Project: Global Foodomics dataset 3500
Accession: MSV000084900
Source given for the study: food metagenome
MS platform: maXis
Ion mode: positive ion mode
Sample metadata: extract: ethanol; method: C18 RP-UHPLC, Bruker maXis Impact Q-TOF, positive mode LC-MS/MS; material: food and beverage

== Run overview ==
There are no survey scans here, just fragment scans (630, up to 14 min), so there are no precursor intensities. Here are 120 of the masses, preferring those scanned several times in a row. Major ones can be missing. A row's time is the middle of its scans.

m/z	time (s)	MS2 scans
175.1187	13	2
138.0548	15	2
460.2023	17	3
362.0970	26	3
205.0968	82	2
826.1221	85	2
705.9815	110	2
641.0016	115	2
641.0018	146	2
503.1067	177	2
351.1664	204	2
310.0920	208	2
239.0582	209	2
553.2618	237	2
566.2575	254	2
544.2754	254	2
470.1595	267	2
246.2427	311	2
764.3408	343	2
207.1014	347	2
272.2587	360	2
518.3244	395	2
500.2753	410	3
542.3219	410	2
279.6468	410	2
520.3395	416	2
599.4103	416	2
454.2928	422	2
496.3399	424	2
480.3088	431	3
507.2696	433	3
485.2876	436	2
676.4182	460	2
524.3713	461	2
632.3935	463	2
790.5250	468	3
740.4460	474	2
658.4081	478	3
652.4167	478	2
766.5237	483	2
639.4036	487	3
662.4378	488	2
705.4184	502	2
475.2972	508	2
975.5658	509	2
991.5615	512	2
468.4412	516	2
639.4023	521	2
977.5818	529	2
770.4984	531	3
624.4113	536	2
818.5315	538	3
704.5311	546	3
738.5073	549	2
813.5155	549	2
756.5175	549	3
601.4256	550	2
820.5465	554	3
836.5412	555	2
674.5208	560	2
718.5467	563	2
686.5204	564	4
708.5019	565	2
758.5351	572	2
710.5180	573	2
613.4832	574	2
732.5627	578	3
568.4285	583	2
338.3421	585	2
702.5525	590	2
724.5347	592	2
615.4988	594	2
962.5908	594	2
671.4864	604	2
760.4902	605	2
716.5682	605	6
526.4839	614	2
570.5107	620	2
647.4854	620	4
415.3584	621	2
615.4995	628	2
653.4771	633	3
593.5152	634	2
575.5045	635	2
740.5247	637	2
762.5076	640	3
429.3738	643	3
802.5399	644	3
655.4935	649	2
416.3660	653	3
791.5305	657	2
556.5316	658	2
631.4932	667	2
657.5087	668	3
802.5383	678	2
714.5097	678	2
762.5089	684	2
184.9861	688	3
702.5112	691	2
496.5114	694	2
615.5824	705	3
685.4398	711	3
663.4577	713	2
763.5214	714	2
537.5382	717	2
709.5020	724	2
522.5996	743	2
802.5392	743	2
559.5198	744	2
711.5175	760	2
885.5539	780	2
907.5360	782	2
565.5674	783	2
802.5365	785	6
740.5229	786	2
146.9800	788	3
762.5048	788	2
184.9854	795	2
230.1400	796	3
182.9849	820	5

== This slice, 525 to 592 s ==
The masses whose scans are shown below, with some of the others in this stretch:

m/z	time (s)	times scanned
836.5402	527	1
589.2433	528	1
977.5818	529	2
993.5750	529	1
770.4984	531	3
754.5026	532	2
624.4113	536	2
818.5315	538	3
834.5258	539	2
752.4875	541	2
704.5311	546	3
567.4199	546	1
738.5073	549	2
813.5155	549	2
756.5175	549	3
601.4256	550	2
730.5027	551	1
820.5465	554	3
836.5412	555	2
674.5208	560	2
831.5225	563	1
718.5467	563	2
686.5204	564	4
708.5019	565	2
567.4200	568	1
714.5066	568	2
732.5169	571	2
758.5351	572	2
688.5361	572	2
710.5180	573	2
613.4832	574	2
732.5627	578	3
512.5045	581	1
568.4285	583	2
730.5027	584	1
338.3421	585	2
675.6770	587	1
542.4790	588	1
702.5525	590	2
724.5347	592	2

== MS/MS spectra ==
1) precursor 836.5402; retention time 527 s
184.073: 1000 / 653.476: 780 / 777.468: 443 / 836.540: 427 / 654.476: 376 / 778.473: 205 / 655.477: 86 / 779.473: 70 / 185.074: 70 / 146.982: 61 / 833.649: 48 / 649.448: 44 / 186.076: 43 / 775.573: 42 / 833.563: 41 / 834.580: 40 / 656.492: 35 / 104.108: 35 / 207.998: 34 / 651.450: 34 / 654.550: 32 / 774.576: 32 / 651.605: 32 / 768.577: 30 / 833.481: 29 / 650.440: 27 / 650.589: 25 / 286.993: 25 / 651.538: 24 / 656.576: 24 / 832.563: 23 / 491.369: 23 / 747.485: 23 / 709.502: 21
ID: Precursor loses C3H9N to 777.468. No formula scored well. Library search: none. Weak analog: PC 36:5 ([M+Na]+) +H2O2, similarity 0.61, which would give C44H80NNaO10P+.

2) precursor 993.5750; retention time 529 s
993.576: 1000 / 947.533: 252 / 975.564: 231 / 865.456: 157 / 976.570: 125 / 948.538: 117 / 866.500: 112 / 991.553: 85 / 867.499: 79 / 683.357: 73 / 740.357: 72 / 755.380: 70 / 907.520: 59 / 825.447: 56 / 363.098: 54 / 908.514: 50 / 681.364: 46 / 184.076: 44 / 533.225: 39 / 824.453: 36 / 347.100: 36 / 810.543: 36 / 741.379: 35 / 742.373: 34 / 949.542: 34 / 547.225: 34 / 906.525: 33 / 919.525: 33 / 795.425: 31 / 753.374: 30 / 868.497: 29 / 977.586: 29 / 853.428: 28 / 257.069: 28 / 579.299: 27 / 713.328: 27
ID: Precursor loses H2O to 975.564, C2H6O to 947.533. No formula scored well. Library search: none.

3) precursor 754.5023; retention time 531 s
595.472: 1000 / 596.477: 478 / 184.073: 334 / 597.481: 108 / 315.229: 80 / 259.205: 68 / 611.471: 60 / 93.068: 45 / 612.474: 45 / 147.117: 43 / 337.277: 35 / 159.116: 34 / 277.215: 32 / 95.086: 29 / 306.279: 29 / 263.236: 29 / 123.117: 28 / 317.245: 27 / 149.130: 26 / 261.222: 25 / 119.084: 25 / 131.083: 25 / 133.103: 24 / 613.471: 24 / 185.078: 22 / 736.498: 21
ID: The ion is C41H73NO9P+. Confidence 0.92. Likely class: Glycerophospholipids.
Assigned peaks: 611.471 C39H63O5+ | 184.073 C5H15NO4P+ | 147.117 C11H15+

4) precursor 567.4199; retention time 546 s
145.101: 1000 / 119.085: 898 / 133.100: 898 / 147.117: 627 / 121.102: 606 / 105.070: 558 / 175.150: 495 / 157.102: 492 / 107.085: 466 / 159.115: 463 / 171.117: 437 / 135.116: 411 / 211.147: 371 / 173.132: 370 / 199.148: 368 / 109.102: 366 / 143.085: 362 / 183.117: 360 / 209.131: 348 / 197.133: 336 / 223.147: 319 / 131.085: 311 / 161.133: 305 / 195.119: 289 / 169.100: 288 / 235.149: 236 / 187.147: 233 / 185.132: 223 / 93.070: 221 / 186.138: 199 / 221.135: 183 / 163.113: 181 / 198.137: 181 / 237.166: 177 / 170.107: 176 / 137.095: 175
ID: The ion is C40H55O2+. Confidence 1.00. Likely class: Prenol lipids.
Assigned peaks: 235.149 C18H19+ | 223.147 C17H19+ | 199.148 C15H19+ | 197.133 C15H17+ | 183.117 C14H15+ | 171.117 C13H15+ | 163.113 C11H15O+ | 161.133 C12H17+ | 157.102 C12H13+ | 147.117 C11H15+ | 145.101 C11H13+ | 143.085 C11H11+ | 131.085 C10H11+ | 121.102 C9H13+ | 119.085 C9H11+ | 109.102 C8H13+ | 107.085 C8H11+ | 105.070 C8H9+ | 93.070 C7H9+

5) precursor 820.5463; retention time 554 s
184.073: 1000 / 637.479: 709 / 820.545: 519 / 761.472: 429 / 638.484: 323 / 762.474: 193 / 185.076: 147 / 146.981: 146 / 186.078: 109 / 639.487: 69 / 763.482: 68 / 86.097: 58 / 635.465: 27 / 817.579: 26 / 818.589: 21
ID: The ion is C44H80NNaO9P+. Confidence 0.94. Likely class: Glycerophospholipids.
Assigned peaks: 820.545 C44H80NNaO9P+ precursor | 761.472 C41H71NaO9P+ (C3H9N lost) | 146.981 C2H5NaO4P+ | 86.097 C5H12N+

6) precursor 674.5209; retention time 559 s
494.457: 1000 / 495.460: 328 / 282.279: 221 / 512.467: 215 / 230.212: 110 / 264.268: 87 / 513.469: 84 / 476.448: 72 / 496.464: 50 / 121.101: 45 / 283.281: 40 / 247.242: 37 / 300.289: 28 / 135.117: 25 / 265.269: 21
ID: Ion C37H72NO9+, likely [M+H]+ of C37H71NO9; structure open. Confidence 0.98. Likely class: Sphingolipids.
Assigned peaks: 512.467 C31H62NO4+ (C6H10O5 lost) | 494.457 C31H60NO3+ (C6H12O6 lost) | 476.448 C31H58NO2+ (C6H14O7 lost) | 282.279 C18H36NO+ | 264.268 C18H34N+ | 230.212 C13H28NO2+ | 121.101 C9H13+

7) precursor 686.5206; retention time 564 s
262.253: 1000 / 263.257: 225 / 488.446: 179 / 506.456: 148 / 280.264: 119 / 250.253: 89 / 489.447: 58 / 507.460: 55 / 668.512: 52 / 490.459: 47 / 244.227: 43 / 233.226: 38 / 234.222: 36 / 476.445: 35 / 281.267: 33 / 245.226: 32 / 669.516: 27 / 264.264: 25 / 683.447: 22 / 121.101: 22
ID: A weak lead: HexCer 32:2;O3, C38H71NO9, [M+H]+. Confidence 0.62.
Assigned peaks: 668.512 C38H70NO8+ (H2O lost) | 506.456 C32H60NO3+ (C6H12O6 lost) | 488.446 C32H58NO2+ (C6H14O7 lost) | 280.264 C18H34NO+ | 262.253 C18H32N+ | 250.253 C17H32N+ | 244.227 C14H30NO2+

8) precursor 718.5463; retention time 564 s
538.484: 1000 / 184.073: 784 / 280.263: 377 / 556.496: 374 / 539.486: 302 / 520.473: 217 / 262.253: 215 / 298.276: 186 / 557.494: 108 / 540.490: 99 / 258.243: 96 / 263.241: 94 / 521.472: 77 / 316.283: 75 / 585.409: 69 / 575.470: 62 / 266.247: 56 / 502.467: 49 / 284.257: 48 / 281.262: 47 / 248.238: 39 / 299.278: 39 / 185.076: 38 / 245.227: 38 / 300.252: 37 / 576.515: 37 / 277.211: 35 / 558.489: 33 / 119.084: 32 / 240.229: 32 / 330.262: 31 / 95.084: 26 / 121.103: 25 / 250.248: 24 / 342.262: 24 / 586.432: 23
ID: Precursor loses C6H10O5 to 556.496, C6H12O6 to 538.484. No formula scored well. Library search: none.

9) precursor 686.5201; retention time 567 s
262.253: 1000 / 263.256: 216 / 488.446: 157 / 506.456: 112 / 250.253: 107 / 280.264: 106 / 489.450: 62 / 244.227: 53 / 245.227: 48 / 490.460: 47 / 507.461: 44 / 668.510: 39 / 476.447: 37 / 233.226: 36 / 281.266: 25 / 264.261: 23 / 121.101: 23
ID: A weak lead: HexCer 32:2;O3, C38H71NO9, [M+H]+. Confidence 0.62.
Assigned peaks: 506.456 C32H60NO3+ (C6H12O6 lost) | 488.446 C32H58NO2+ (C6H14O7 lost) | 280.264 C18H34NO+ | 262.253 C18H32N+ | 250.253 C17H32N+ | 245.227 C18H29+ | 244.227 C14H30NO2+

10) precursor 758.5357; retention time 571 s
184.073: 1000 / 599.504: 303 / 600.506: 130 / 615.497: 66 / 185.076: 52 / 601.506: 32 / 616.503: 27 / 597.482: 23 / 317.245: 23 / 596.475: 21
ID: Tentative composition C41H77NO9P+. Confidence 0.59. Likely class: Glycerophospholipids.
Assigned peaks: 615.497 C39H67O5+ | 599.504 C39H67O4+ | 184.073 C5H15NO4P+

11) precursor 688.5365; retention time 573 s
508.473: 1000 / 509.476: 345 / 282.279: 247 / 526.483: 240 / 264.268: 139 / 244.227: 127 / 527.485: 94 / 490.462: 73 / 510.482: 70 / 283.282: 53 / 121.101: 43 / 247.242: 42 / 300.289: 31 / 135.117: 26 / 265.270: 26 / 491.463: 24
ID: A weak lead: HexCer 32:1;O3, C38H73NO9, [M+H]+. Confidence 0.55.
Assigned peaks: 526.483 C32H64NO4+ (C6H10O5 lost) | 508.473 C32H62NO3+ (C6H12O6 lost) | 490.462 C32H60NO2+ (C6H14O7 lost) | 282.279 C18H36NO+ | 264.268 C18H34N+ | 247.242 C18H31+ | 244.227 C14H30NO2+ | 121.101 C9H13+

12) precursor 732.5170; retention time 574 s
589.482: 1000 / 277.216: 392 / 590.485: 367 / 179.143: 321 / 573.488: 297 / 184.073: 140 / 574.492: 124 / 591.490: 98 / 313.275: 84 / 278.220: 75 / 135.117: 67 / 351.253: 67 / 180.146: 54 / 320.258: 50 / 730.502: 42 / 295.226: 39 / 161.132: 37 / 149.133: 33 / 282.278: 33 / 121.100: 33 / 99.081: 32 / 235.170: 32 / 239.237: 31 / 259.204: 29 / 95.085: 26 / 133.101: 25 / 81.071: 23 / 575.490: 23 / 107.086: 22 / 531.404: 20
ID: Small ions: 135.117 C10H15+. Candidate ion formulas, none certain: C41H70N3O8+, score 0.08. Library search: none.

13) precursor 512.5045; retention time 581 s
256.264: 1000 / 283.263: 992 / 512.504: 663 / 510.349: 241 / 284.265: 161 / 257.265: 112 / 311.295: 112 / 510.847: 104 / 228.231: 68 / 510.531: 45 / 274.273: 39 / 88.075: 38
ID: The ion is C32H66NO3+. Confidence 0.94. Likely class: Fatty Acyls.
Assigned peaks: 512.504 C32H66NO3+ precursor | 311.295 C20H39O2+ | 283.263 C18H35O2+ | 256.264 C16H34NO+

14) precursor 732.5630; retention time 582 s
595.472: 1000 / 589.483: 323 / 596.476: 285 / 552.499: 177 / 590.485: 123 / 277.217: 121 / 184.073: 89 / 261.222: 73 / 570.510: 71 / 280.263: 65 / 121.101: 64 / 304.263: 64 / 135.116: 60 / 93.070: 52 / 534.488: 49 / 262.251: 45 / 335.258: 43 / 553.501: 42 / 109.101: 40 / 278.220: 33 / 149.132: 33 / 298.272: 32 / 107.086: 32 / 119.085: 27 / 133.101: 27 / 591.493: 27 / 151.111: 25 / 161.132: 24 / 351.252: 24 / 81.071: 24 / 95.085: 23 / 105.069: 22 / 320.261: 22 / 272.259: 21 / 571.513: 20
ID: The ion is C40H78NO10+.

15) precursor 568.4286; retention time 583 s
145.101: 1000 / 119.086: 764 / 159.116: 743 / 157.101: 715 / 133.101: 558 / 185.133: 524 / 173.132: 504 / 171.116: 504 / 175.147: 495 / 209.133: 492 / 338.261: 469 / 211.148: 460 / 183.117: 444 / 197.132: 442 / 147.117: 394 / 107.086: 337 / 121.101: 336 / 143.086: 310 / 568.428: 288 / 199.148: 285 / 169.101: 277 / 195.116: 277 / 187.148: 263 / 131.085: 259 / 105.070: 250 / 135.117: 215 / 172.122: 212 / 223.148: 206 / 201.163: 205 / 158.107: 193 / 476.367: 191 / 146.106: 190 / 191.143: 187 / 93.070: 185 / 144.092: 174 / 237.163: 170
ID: Small ions: 171.116 C13H15+, 169.101 C13H13+, 159.116 C12H15+, 157.101 C12H13+, 147.117 C11H15+, 145.101 C11H13+, 143.086 C11H11+, 135.117 C10H15+, 133.101 C10H13+, 131.085 C10H11+, 121.101 C9H13+, 119.086 C9H11+, 107.086 C8H11+, 105.070 C8H9+, 93.070 C7H9+. No formula scored well. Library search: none.

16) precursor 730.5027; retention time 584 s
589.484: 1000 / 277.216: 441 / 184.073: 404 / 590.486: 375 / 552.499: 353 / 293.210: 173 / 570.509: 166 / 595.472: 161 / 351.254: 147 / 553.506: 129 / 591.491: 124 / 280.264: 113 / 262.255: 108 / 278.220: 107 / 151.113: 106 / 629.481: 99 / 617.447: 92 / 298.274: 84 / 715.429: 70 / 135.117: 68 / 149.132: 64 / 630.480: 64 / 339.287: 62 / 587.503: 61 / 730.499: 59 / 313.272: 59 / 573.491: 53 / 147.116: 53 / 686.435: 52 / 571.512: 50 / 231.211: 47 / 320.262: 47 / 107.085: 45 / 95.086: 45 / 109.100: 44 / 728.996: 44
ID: The ion is C39H73NO9P+. Confidence 0.94. Likely class: Glycerophospholipids.
Assigned peaks: 730.499 C39H73NO9P+ precursor | 629.481 C39H65O6+ | 595.472 C32H68O7P+ (C7H5NO2 lost) | 589.484 C37H65O5+ (C2H8NO4P lost) | 587.503 C38H67O4+ (CH6NO5P lost) | 573.491 C37H65O4+ (C2H8NO5P lost) | 570.509 C34H68NO5+ (C5H5O4P lost) | 552.499 C34H66NO4+ (C5H7O5P lost) | 351.254 C21H35O4+ | 298.274 C18H36NO2+ | 280.264 C18H34NO+ | 277.216 C18H29O2+ | 262.255 C18H32N+ | 231.211 C17H27+ | 184.073 C5H15NO4P+ | 149.132 C11H17+ | 135.117 C10H15+ | 107.085 C8H11+ | 95.086 C7H11+

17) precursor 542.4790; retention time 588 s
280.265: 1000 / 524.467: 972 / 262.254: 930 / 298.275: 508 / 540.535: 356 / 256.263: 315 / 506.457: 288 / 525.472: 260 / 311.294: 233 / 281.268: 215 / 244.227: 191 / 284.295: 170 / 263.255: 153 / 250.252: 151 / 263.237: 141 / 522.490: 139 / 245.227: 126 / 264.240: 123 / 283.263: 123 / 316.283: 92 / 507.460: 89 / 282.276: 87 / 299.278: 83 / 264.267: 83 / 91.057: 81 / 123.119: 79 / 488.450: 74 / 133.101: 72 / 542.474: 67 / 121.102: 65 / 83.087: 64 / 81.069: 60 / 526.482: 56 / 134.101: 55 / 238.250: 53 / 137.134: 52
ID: A weak lead: Cer 32:1;O4, C32H63NO5, [M+H]+. Confidence 0.55.
Assigned peaks: 542.474 C32H64NO5+ precursor | 524.467 C32H62NO4+ (H2O lost) | 506.457 C32H60NO3+ (2 H2O lost) | 311.294 C20H39O2+ | 298.275 C18H36NO2+ | 284.295 C18H38NO+ | 283.263 C18H35O2+ | 280.265 C18H34NO+ | 263.237 C18H31O+ | 262.254 C18H32N+ | 256.263 C16H34NO+ | 250.252 C17H32N+ | 245.227 C18H29+ | 244.227 C14H30NO2+ | 133.101 C10H13+ | 121.102 C9H13+ | 81.069 C6H9+

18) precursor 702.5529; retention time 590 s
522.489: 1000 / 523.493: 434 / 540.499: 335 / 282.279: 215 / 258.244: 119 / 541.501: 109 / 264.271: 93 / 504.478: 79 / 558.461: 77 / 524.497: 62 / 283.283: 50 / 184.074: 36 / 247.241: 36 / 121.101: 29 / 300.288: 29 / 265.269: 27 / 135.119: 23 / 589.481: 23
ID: A weak lead: HexCer 33:1;O3, C39H75NO9, [M+H]+. Confidence 0.57.
Assigned peaks: 540.499 C33H66NO4+ (C6H10O5 lost) | 522.489 C33H64NO3+ (C6H12O6 lost) | 504.478 C33H62NO2+ (C6H14O7 lost) | 282.279 C18H36NO+ | 264.271 C18H34N+ | 258.244 C15H32NO2+

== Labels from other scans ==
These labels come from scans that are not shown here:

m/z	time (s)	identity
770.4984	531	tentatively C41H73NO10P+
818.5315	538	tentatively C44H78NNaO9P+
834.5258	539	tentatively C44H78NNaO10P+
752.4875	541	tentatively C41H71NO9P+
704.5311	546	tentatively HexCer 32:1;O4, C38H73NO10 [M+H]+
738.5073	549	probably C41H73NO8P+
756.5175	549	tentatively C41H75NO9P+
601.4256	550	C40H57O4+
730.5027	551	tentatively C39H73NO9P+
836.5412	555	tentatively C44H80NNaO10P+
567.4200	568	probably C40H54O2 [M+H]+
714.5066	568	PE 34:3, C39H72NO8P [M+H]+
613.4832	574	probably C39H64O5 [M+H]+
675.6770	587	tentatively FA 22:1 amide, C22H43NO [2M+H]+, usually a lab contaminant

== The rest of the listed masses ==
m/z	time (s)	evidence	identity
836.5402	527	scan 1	unassigned
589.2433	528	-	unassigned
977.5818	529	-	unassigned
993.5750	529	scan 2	unassigned
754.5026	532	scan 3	C41H73NO9P+
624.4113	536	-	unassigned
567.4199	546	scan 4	C40H55O2+
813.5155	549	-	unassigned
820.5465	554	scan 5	C44H80NNaO9P+
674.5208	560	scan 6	probably C37H71NO9 [M+H]+
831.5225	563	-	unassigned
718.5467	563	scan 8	unassigned
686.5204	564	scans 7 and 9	tentatively HexCer 32:2;O3, C38H71NO9 [M+H]+
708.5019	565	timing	probably [M+Na]+ of the molecule that gives 686.5204 (tentatively HexCer 32:2;O3)
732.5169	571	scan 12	unassigned
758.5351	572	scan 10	tentatively C41H77NO9P+
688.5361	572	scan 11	tentatively HexCer 32:1;O3, C38H73NO9 [M+H]+
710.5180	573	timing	probably [M+Na]+ of the molecule that gives 688.5361 (tentatively HexCer 32:1;O3)
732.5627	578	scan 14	probably C40H78NO10+
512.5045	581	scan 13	C32H66NO3+
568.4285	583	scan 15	unassigned
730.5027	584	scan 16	C39H73NO9P+
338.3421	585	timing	probably [M+H]+ of the molecule that gives 675.6770 (tentatively FA 22:1 amide), usually a lab contaminant
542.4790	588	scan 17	tentatively Cer 32:1;O4, C32H63NO5 [M+H]+
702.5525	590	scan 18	tentatively HexCer 33:1;O3, C39H75NO9 [M+H]+
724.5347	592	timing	probably [M+Na]+ of the molecule that gives 702.5525 (tentatively HexCer 33:1;O3)

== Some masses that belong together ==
- At 564 s, 2 masses probably come from one molecule, tentatively HexCer 32:2;O3 (C38H71NO9): 686.5204 [M+H]+ and 708.5019 [M+Na]+.
- At 572 s, 2 masses probably come from one molecule, tentatively HexCer 32:1;O3 (C38H73NO9): 688.5361 [M+H]+ and 710.5180 [M+Na]+.
- At 587 s, 2 masses probably come from one molecule, tentatively FA 22:1 amide (C22H43NO), usually a lab contaminant: 675.6770 [2M+H]+ and 338.3421 [M+H]+.
- At 590 s, 2 masses probably come from one molecule, tentatively HexCer 33:1;O3 (C39H75NO9): 702.5525 [M+H]+ and 724.5347 [M+Na]+.